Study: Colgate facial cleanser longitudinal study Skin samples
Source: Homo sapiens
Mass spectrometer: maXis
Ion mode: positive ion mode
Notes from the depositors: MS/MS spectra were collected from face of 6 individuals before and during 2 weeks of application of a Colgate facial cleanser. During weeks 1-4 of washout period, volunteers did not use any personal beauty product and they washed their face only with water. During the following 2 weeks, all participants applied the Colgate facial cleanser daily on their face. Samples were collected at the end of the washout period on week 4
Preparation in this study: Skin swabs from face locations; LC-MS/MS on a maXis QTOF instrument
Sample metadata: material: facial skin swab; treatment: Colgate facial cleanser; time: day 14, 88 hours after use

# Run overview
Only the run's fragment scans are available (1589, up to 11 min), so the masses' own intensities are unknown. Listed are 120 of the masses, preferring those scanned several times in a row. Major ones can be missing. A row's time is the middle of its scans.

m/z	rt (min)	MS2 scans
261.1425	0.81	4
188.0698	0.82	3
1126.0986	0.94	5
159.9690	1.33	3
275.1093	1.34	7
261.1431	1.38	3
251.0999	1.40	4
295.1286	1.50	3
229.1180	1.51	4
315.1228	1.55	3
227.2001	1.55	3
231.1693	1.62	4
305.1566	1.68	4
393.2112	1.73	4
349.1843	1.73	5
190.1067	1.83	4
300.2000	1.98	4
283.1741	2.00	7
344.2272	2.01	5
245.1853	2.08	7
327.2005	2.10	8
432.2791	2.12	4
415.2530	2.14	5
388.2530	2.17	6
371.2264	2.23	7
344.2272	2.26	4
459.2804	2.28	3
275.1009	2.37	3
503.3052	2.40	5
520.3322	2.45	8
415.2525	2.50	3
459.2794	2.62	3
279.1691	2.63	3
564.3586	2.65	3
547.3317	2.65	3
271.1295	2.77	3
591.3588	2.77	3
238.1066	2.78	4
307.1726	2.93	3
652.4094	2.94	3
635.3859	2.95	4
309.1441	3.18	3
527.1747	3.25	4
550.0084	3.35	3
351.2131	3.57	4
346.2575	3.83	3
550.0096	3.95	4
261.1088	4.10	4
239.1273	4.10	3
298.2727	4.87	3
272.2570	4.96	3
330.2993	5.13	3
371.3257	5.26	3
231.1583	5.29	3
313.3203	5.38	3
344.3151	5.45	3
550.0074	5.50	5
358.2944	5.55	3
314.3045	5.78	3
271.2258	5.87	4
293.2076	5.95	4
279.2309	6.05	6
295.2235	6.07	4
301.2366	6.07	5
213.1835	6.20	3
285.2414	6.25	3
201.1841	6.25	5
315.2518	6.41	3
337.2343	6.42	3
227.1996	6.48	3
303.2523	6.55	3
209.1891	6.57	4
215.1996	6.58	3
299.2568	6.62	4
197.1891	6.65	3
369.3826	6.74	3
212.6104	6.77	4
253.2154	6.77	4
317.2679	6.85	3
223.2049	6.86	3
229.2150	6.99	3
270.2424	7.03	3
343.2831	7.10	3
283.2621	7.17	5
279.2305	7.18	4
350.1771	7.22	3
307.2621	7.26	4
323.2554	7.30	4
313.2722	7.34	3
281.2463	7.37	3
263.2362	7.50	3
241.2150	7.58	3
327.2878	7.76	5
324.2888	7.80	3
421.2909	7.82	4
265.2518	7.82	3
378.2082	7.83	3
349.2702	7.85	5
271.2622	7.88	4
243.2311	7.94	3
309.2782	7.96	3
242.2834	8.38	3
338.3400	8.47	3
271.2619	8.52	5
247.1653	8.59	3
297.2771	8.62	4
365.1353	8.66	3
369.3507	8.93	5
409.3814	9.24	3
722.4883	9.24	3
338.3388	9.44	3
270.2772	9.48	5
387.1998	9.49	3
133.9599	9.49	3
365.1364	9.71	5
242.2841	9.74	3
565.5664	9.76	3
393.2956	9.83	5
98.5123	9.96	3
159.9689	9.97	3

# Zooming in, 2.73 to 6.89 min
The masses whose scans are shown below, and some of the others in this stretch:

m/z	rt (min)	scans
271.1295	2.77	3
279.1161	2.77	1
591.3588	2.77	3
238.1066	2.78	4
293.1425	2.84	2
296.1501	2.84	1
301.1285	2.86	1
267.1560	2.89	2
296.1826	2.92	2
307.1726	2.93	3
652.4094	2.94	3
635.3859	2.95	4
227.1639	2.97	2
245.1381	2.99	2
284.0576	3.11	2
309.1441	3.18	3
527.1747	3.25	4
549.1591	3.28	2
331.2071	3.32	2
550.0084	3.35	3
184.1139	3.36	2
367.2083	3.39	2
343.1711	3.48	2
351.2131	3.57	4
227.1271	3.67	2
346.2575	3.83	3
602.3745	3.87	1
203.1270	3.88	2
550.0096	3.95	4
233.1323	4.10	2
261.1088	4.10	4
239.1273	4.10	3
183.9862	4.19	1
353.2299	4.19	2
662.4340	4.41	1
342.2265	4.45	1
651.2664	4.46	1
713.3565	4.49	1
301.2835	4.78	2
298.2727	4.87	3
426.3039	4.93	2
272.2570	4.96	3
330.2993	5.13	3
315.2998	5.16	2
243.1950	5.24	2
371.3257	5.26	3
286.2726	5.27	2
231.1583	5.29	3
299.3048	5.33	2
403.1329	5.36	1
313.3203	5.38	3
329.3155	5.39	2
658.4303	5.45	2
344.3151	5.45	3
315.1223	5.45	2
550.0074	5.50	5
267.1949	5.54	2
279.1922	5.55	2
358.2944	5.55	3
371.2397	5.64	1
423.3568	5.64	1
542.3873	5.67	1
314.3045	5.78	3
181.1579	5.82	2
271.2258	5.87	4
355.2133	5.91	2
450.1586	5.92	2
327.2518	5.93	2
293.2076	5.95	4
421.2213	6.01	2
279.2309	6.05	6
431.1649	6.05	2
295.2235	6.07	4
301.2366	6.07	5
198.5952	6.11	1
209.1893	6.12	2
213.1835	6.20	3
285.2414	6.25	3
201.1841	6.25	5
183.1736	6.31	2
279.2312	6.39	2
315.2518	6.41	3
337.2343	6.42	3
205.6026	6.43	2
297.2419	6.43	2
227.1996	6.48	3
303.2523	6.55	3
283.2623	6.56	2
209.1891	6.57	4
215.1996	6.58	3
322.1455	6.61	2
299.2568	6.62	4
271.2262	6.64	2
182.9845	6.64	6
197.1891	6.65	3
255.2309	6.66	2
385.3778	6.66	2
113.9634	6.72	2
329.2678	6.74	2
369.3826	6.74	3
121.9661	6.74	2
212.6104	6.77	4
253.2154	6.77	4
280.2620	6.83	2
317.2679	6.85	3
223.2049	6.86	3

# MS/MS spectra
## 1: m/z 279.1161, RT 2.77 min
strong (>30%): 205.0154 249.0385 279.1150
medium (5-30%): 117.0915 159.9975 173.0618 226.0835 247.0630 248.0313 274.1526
No formula scored well. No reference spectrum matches.

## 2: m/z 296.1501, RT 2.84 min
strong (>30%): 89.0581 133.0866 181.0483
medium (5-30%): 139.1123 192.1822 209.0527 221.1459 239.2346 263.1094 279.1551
Low-mass fragments fit 139.1123 C9H15O+. No formula scored well. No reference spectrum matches.

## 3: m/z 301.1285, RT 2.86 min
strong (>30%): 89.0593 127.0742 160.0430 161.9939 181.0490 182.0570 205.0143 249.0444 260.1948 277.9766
Low-mass fragments fit 89.0593 C4H9O2+. Commonly read as 89.0593 (polyethylene glycol unit), though other structures fit. No formula scored well. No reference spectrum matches.

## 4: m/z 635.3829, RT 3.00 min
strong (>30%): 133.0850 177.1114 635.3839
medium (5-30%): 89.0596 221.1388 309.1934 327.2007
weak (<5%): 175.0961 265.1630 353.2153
Composition C28H59O15+; not identified further. Likely class: Organooxygen compounds.
Fragment ions:
89.0596 C4H9O2+
133.0850 C6H13O3+
175.0961 C8H15O4+
177.1114 C8H17O4+
221.1388 C10H21O5+
265.1630 C12H25O6+
327.2007 C14H31O8+
353.2153 C16H33O8+
635.3839 C28H59O15+ precursor

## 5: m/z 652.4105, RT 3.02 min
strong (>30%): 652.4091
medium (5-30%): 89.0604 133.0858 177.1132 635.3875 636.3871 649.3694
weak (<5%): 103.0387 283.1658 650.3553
[M+NH4]+ of C28H58O15, probably HO-PEG14-OH, OCCOCCOCCOCCOCCOCCOCCOCCOCCOCCOCCOCCOCCOCCO.
Fragment ions:
89.0604 C4H9O2+ (piece *CCOCCO)
103.0387 C4H7O3+
133.0858 C6H13O3+ (piece *CCOCCOCCO)
177.1132 C8H17O4+ (piece *CCOCCOCCOCCO)
635.3875 C28H59O15+ (loss of NH3)
652.4091 C28H62NO15+ precursor
Possible structures for C28H58O15 [M+NH4]+ (probability):
HO-PEG14-OH, OCCOCCOCCOCCOCCOCCOCCOCCOCCOCCOCCOCCOCCOCCO 0.83
not listed 0.17

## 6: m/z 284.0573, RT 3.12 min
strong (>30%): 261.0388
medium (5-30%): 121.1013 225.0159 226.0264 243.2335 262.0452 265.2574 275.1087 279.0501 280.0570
Low-mass fragments fit 121.1013 C9H13+. No formula scored well. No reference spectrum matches.

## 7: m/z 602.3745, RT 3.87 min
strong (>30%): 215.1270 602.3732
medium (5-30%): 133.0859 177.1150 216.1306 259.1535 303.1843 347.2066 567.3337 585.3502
Likely formula C27H52O13 ([M+NH4]+, ion C27H56NO13+).
Fragment ions:
133.0859 C6H13O3+
215.1270 C11H19O4+
259.1535 C13H23O5+
567.3337 C27H51O12+ (loss of H2O + NH3)
585.3502 C27H53O13+ (loss of NH3)
602.3732 C27H56NO13+ precursor
Possible structures for C27H52O13 [M+NH4]+ (probability):
O=C(O)CCCCCCCC(=O)OCCOCCOCCOCCOCCOCCOCCOCCOCCO (in silico) 0.19
not listed 0.81

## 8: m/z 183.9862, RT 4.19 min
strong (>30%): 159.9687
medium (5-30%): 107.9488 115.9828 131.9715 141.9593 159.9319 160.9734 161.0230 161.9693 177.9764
Reads as inorganic or metal-containing ion.

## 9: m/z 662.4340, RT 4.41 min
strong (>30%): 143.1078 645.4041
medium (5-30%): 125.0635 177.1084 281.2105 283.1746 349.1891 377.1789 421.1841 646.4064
Tentative composition C30H64NO14+. The call may need more than this one scan.

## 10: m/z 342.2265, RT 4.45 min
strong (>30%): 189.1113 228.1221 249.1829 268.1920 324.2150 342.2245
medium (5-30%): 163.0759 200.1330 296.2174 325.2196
Likely formula C18H31NO5 ([M+H]+, ion C18H32NO5+).
Fragment ions:
163.0759 C10H11O2+
189.1113 C9H17O4+
228.1221 C11H18NO4+
249.1829 C16H25O2+ (loss of C2H7NO3)
268.1920 C15H26NO3+ (loss of C3H6O2)
324.2150 C18H30NO4+ (loss of H2O)
342.2245 C18H32NO5+ precursor

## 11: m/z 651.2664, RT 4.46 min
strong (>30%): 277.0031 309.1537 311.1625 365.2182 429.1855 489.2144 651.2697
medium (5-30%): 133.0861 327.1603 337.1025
Neutral losses: C6H10O5 to 489.2144, C12H20O10 to 327.1603. No formula scored well. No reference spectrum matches.

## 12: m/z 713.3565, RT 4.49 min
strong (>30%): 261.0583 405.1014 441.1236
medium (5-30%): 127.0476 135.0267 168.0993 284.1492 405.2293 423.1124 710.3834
Best formula C38H45FN8O5 as [M+H]+; not identified further.

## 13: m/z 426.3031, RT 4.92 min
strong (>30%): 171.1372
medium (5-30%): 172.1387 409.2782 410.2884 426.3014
Likely formula C20H40O8 ([M+NH4]+, ion C20H44NO8+).
Fragment ions:
171.1372 C10H19O2+
409.2782 C20H41O8+ (loss of NH3)
426.3014 C20H44NO8+ precursor
Possible structures for C20H40O8 [M+NH4]+ (probability):
CCCCCCCC(=O)OCCOCCOCCOCCOCCOCCO 0.32
CCCCC(CC)C(=O)OCCOCCOCCOCCOCCOCCO 0.26
not listed 0.42

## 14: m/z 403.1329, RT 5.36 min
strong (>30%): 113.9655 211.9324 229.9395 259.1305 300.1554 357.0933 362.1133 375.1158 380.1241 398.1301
Neutral losses: C2H6O to 357.0933. No formula scored well. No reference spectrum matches.

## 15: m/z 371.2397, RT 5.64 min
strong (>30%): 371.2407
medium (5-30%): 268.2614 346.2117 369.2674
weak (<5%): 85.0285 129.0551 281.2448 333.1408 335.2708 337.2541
Tentative composition C20H35O6+. The call may need more than this one scan.

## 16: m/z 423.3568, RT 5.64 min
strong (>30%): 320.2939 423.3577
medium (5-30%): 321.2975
Likely formula C25H46N2O3 ([M+H]+, ion C25H47N2O3+).
Fragment ions:
320.2939 C21H38NO+
423.3577 C25H47N2O3+ precursor
Possible structures for C25H46N2O3 [M+H]+ (probability):
CCCCCC=CCC=CCCCCCCCC(=O)NCCC[N+](C)(C)CC(=O)[O-] 0.46
not listed 0.54

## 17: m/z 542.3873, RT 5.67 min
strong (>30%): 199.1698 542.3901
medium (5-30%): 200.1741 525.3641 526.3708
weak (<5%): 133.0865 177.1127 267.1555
[M+NH4]+ of C26H52O10, probably CCCCCCCCCC(=O)OCCOCCOCCOCCOCCOCCOCCOCCO.
Fragment ions:
199.1698 C12H23O2+ (piece *CCOC(=O)CCCCCCCCC)
525.3641 C26H53O10+ (loss of NH3)
542.3901 C26H56NO10+ precursor
Possible structures for C26H52O10 [M+NH4]+ (probability):
CCCCCCCCCC(=O)OCCOCCOCCOCCOCCOCCOCCOCCO 0.70
not listed 0.30

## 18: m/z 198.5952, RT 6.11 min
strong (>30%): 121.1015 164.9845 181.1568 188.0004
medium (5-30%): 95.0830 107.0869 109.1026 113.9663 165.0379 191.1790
No formula scored well. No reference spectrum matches.

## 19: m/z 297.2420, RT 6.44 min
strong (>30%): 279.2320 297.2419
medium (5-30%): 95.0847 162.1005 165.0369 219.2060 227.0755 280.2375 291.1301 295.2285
Composition C18H33O3+; not identified further.
Fragment ions:
95.0847 C7H11+
279.2320 C18H31O2+ (loss of H2O)
297.2419 C18H33O3+ precursor

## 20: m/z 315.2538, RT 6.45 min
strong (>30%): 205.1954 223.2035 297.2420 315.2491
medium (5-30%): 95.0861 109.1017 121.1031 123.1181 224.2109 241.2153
Likely formula C18H34O4 ([M+H]+, ion C18H35O4+).
Fragment ions:
95.0861 C7H11+
109.1017 C8H13+
205.1954 C15H25+
223.2035 C15H27O+ (loss of C3H8O3)
241.2153 C15H29O2+ (loss of C3H6O2)
297.2420 C18H33O3+ (loss of H2O)
315.2491 C18H35O4+ precursor

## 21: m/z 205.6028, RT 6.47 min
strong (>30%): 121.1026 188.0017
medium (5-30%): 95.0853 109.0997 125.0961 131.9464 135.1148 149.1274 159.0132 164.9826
No formula scored well. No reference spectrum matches.

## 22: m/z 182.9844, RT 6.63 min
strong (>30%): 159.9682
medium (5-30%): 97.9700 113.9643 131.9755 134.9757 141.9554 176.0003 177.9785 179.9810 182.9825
Reads as inorganic or metal-containing ion.

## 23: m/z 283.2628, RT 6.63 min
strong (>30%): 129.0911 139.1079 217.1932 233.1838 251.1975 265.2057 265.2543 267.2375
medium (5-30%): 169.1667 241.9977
Composition C18H35O2+; not identified further. Some main peaks are unassigned, so the spectrum may be mixed.

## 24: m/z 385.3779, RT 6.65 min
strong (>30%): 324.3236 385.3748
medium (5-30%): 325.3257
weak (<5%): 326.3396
Likely formula C23H48N2O2 ([M+H]+, ion C23H49N2O2+).
Fragment ions:
324.3236 C21H42NO+ (loss of C2H7NO)
385.3748 C23H49N2O2+ precursor
Possible structures for C23H48N2O2 [M+H]+ (probability):
N,N-dimethyl-3-(octadecanoylamino)propan-1-amine oxide, CCCCCCCCCCCCCCCCCC(=O)NCCC[N+](C)(C)[O-] 0.49
not listed 0.51

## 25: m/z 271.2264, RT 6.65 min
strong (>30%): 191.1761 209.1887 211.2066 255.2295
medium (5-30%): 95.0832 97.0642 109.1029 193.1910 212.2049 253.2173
Composition C16H31O3+; not identified further.

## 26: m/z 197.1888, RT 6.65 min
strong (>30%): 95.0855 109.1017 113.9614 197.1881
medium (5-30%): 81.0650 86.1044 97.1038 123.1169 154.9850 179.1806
Likely formula C13H26O2 ([M+H-H2O]+, ion C13H25O+). This scan alone may not settle the call.
Fragment ions:
95.0855 C7H11+
109.1017 C8H13+ (loss of C5H12O)
123.1169 C9H15+ (loss of C4H10O)
197.1881 C13H25O+ precursor
Possible structures for C13H26O2 [M+H-H2O]+ (probability):
Tridecanoic acid, CCCCCCCCCCCCC(=O)O 0.26
not listed 0.74

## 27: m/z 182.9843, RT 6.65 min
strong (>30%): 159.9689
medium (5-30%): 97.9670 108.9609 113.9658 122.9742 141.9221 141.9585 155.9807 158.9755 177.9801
Reads as inorganic or metal-containing ion.

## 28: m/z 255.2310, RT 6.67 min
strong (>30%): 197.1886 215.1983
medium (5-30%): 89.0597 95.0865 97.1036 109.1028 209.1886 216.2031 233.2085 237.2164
Composition C16H31O2+; not identified further. This scan alone may not settle the call. Some main peaks are unassigned, so the spectrum may be mixed.

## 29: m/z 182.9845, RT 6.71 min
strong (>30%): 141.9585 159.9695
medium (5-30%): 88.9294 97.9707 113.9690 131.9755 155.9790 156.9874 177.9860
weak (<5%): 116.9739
Reads as inorganic or metal-containing ion.

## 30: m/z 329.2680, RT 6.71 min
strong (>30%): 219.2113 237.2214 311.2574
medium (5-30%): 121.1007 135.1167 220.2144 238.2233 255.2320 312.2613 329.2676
Likely the lipid MG 16:1 (C19H36O4, [M+H]+).
Fragment ions:
121.1007 C9H13+
135.1167 C10H15+
219.2113 C16H27+
237.2214 C16H29O+ (loss of C3H8O3)
255.2320 C16H31O2+ (loss of C3H6O2)
311.2574 C19H35O3+ (loss of H2O)
329.2676 C19H37O4+ precursor

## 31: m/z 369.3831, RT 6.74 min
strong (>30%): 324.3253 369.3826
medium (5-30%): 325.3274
[M+H]+ of C23H48N2O; probably Stearamidopropyl dimethylamine, CCCCCCCCCCCCCCCCCC(=O)NCCCN(C)C or a near isomer. Likely class: Fatty Acyls.
Fragment ions:
324.3253 C21H42NO+ (loss of C2H7N)
369.3826 C23H49N2O+ precursor

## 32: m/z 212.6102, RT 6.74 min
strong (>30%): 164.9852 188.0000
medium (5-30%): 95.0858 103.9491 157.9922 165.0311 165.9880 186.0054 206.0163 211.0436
No formula scored well. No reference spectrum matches.

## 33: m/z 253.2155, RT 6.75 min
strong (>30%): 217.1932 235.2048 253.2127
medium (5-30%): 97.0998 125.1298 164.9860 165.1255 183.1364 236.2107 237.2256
Composition C16H29O2+; not identified further.
Fragment ions:
97.0998 C7H13+
183.1364 C11H19O2+ (loss of C5H10)
217.1932 C16H25+ (loss of 2 H2O)
235.2048 C16H27O+ (loss of H2O)
253.2127 C16H29O2+ precursor

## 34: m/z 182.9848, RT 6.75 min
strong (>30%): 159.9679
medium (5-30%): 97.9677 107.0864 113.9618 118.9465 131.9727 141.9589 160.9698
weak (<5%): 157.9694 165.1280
Reads as inorganic or metal-containing ion.

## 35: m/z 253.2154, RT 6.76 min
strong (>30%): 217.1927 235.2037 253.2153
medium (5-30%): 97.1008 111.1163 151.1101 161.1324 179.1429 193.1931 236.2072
Composition C16H29O2+; not identified further.
Fragment ions:
97.1008 C7H13+
111.1163 C8H15+
179.1429 C12H19O+ (loss of C4H10O)
193.1931 C14H25+ (loss of C2H4O2)
235.2037 C16H27O+ (loss of H2O)
253.2153 C16H29O2+ precursor

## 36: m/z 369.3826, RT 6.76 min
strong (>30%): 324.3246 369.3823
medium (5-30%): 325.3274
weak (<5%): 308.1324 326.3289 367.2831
[M+H]+ of C23H48N2O; probably Stearamidopropyl dimethylamine, CCCCCCCCCCCCCCCCCC(=O)NCCCN(C)C or a near isomer.
Fragment ions:
324.3246 C21H42NO+ (loss of C2H7N)
369.3823 C23H49N2O+ precursor

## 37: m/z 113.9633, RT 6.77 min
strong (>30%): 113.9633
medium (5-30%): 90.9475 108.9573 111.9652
Likely iron adduct ion: FeC2H4NO+. This scan alone may not settle the call.

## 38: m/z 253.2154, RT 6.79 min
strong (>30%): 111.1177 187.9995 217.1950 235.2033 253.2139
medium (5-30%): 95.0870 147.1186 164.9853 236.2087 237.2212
Composition C16H29O2+; not identified further.
Fragment ions:
111.1177 C8H15+
217.1950 C16H25+ (loss of 2 H2O)
235.2033 C16H27O+ (loss of H2O)
253.2139 C16H29O2+ precursor

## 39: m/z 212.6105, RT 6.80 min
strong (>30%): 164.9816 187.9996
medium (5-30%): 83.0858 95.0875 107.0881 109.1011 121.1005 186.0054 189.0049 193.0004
No formula scored well. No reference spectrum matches.

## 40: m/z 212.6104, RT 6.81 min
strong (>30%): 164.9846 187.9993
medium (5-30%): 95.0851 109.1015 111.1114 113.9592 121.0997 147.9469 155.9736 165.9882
No formula scored well. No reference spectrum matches.

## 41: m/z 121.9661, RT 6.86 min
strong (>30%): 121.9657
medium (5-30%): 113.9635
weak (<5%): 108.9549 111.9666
Reads as inorganic or metal-containing ion.

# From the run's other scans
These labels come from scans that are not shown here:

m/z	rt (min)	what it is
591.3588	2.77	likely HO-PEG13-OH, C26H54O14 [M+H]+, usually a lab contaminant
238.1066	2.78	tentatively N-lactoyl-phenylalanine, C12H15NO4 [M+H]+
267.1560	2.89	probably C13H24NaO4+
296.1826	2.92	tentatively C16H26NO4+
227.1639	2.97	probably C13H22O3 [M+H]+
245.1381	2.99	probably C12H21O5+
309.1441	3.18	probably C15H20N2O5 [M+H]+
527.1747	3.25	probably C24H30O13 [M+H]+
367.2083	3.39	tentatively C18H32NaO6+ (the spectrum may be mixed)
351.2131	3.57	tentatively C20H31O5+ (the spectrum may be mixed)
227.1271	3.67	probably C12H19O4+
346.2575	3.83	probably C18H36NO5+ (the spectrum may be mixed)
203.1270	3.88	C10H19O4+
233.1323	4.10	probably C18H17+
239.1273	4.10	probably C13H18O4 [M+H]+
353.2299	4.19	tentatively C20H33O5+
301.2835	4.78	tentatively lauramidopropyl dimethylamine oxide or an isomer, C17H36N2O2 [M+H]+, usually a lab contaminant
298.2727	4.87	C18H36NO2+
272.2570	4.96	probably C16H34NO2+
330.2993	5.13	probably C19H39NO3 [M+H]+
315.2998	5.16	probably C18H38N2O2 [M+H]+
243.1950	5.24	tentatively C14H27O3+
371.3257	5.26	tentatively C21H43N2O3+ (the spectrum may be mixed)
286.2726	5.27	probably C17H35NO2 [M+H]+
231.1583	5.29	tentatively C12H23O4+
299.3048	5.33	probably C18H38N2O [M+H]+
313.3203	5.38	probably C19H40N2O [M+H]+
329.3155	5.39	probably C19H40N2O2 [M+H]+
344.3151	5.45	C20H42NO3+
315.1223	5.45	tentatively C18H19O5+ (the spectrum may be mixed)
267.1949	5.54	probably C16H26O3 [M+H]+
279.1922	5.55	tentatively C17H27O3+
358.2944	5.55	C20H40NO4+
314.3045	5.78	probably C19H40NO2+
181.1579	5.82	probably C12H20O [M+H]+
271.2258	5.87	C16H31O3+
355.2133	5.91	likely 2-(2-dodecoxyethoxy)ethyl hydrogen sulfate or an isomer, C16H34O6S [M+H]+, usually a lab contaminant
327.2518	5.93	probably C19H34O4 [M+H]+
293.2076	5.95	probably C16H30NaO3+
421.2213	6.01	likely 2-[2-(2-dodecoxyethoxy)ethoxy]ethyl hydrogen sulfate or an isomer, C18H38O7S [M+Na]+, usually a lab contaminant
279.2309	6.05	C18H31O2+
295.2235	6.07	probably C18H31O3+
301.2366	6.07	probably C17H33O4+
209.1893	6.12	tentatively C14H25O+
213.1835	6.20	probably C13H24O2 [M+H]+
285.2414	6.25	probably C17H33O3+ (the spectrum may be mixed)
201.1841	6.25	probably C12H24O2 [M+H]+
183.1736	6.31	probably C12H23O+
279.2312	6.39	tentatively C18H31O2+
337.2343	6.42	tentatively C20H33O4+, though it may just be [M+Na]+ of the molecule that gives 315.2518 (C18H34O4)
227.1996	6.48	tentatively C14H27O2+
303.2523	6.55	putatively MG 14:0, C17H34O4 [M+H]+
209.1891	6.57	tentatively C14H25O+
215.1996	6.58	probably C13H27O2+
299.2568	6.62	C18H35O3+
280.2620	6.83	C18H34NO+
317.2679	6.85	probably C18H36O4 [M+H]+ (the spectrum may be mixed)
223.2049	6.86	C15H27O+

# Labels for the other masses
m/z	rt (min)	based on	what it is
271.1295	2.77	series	probably a PEG-type polymer or detergent, in a series with steps of C2H4O
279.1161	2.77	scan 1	unknown
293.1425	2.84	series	probably a PEG-type polymer or detergent, in a series with steps of C2H4O
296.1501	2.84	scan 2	unknown
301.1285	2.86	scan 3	unknown
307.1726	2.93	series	probably a PEG-type polymer or detergent, in a series with steps of C2H4O
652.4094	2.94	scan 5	likely HO-PEG14-OH, C28H58O15 [M+NH4]+, usually a lab contaminant
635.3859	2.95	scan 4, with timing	probably [M+H]+ of the molecule that gives 652.4094 (likely HO-PEG14-OH), usually a lab contaminant
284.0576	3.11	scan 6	unknown
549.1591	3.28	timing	probably [M+Na]+ of the molecule that gives 527.1747 (C24H30O13)
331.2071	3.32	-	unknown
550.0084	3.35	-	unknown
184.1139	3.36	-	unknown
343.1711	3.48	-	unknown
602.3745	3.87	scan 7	probably C27H52O13 [M+NH4]+
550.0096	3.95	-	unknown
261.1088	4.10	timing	probably [M+Na]+ of the molecule that gives 239.1273 (C13H18O4)
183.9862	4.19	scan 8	probably an inorganic or metal-containing ion
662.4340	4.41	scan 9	tentatively C30H64NO14+
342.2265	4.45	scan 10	probably C18H31NO5 [M+H]+
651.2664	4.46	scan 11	unknown
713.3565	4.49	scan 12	probably C38H45FN8O5 [M+H]+
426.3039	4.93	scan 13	probably C20H40O8 [M+NH4]+
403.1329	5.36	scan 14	unknown
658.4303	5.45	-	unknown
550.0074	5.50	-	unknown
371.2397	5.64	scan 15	tentatively C20H35O6+
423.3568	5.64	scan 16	probably C25H46N2O3 [M+H]+
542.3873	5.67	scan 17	likely CCCCCCCCCC(=O)OCCOCCOCCOCCOCCOCCOCCOCCO, C26H52O10 [M+NH4]+, usually a lab contaminant
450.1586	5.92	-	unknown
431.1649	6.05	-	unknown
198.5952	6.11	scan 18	unknown
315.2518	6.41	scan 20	probably C18H34O4 [M+H]+
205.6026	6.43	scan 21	unknown
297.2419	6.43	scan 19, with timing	probably [M+H-H2O]+ of the molecule that gives 315.2518 (C18H34O4)
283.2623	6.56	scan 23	probably C18H35O2+ (the spectrum may be mixed)
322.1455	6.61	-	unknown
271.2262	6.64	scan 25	probably C16H31O3+
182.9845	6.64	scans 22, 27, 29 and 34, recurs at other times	probably an inorganic or metal-containing ion (perhaps background, or a peak's tail)
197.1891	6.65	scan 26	probably C13H26O2 [M+H-H2O]+
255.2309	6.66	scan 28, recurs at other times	probably C16H31O2+ (the spectrum may be mixed) (perhaps background, or a peak's tail)
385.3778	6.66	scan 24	probably C23H48N2O2 [M+H]+
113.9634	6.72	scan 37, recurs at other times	probably an iron adduct ion (perhaps background, or a peak's tail)
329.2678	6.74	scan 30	likely MG 16:1, C19H36O4 [M+H]+
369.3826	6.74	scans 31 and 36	likely Stearamidopropyl dimethylamine or an isomer, C23H48N2O [M+H]+, usually a lab contaminant
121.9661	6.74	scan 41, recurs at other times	probably an inorganic or metal-containing ion (perhaps background, or a peak's tail)
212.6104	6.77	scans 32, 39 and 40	unknown
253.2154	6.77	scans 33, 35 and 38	C16H29O2+

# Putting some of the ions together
- At 2.94 min, 2 masses probably come from one molecule, likely HO-PEG14-OH (C28H58O15), usually a lab contaminant: 652.4094 [M+NH4]+ and 635.3859 [M+H]+.
- At 3.25 min, 2 masses probably come from one molecule, C24H30O13: 527.1747 [M+H]+ and 549.1591 [M+Na]+.
- At 4.10 min, 2 masses probably come from one molecule, C13H18O4: 239.1273 [M+H]+ and 261.1088 [M+Na]+.
- At 6.41 min, 2 masses probably come from one molecule, C18H34O4: 315.2518 [M+H]+ and 297.2419 [M+H-H2O]+.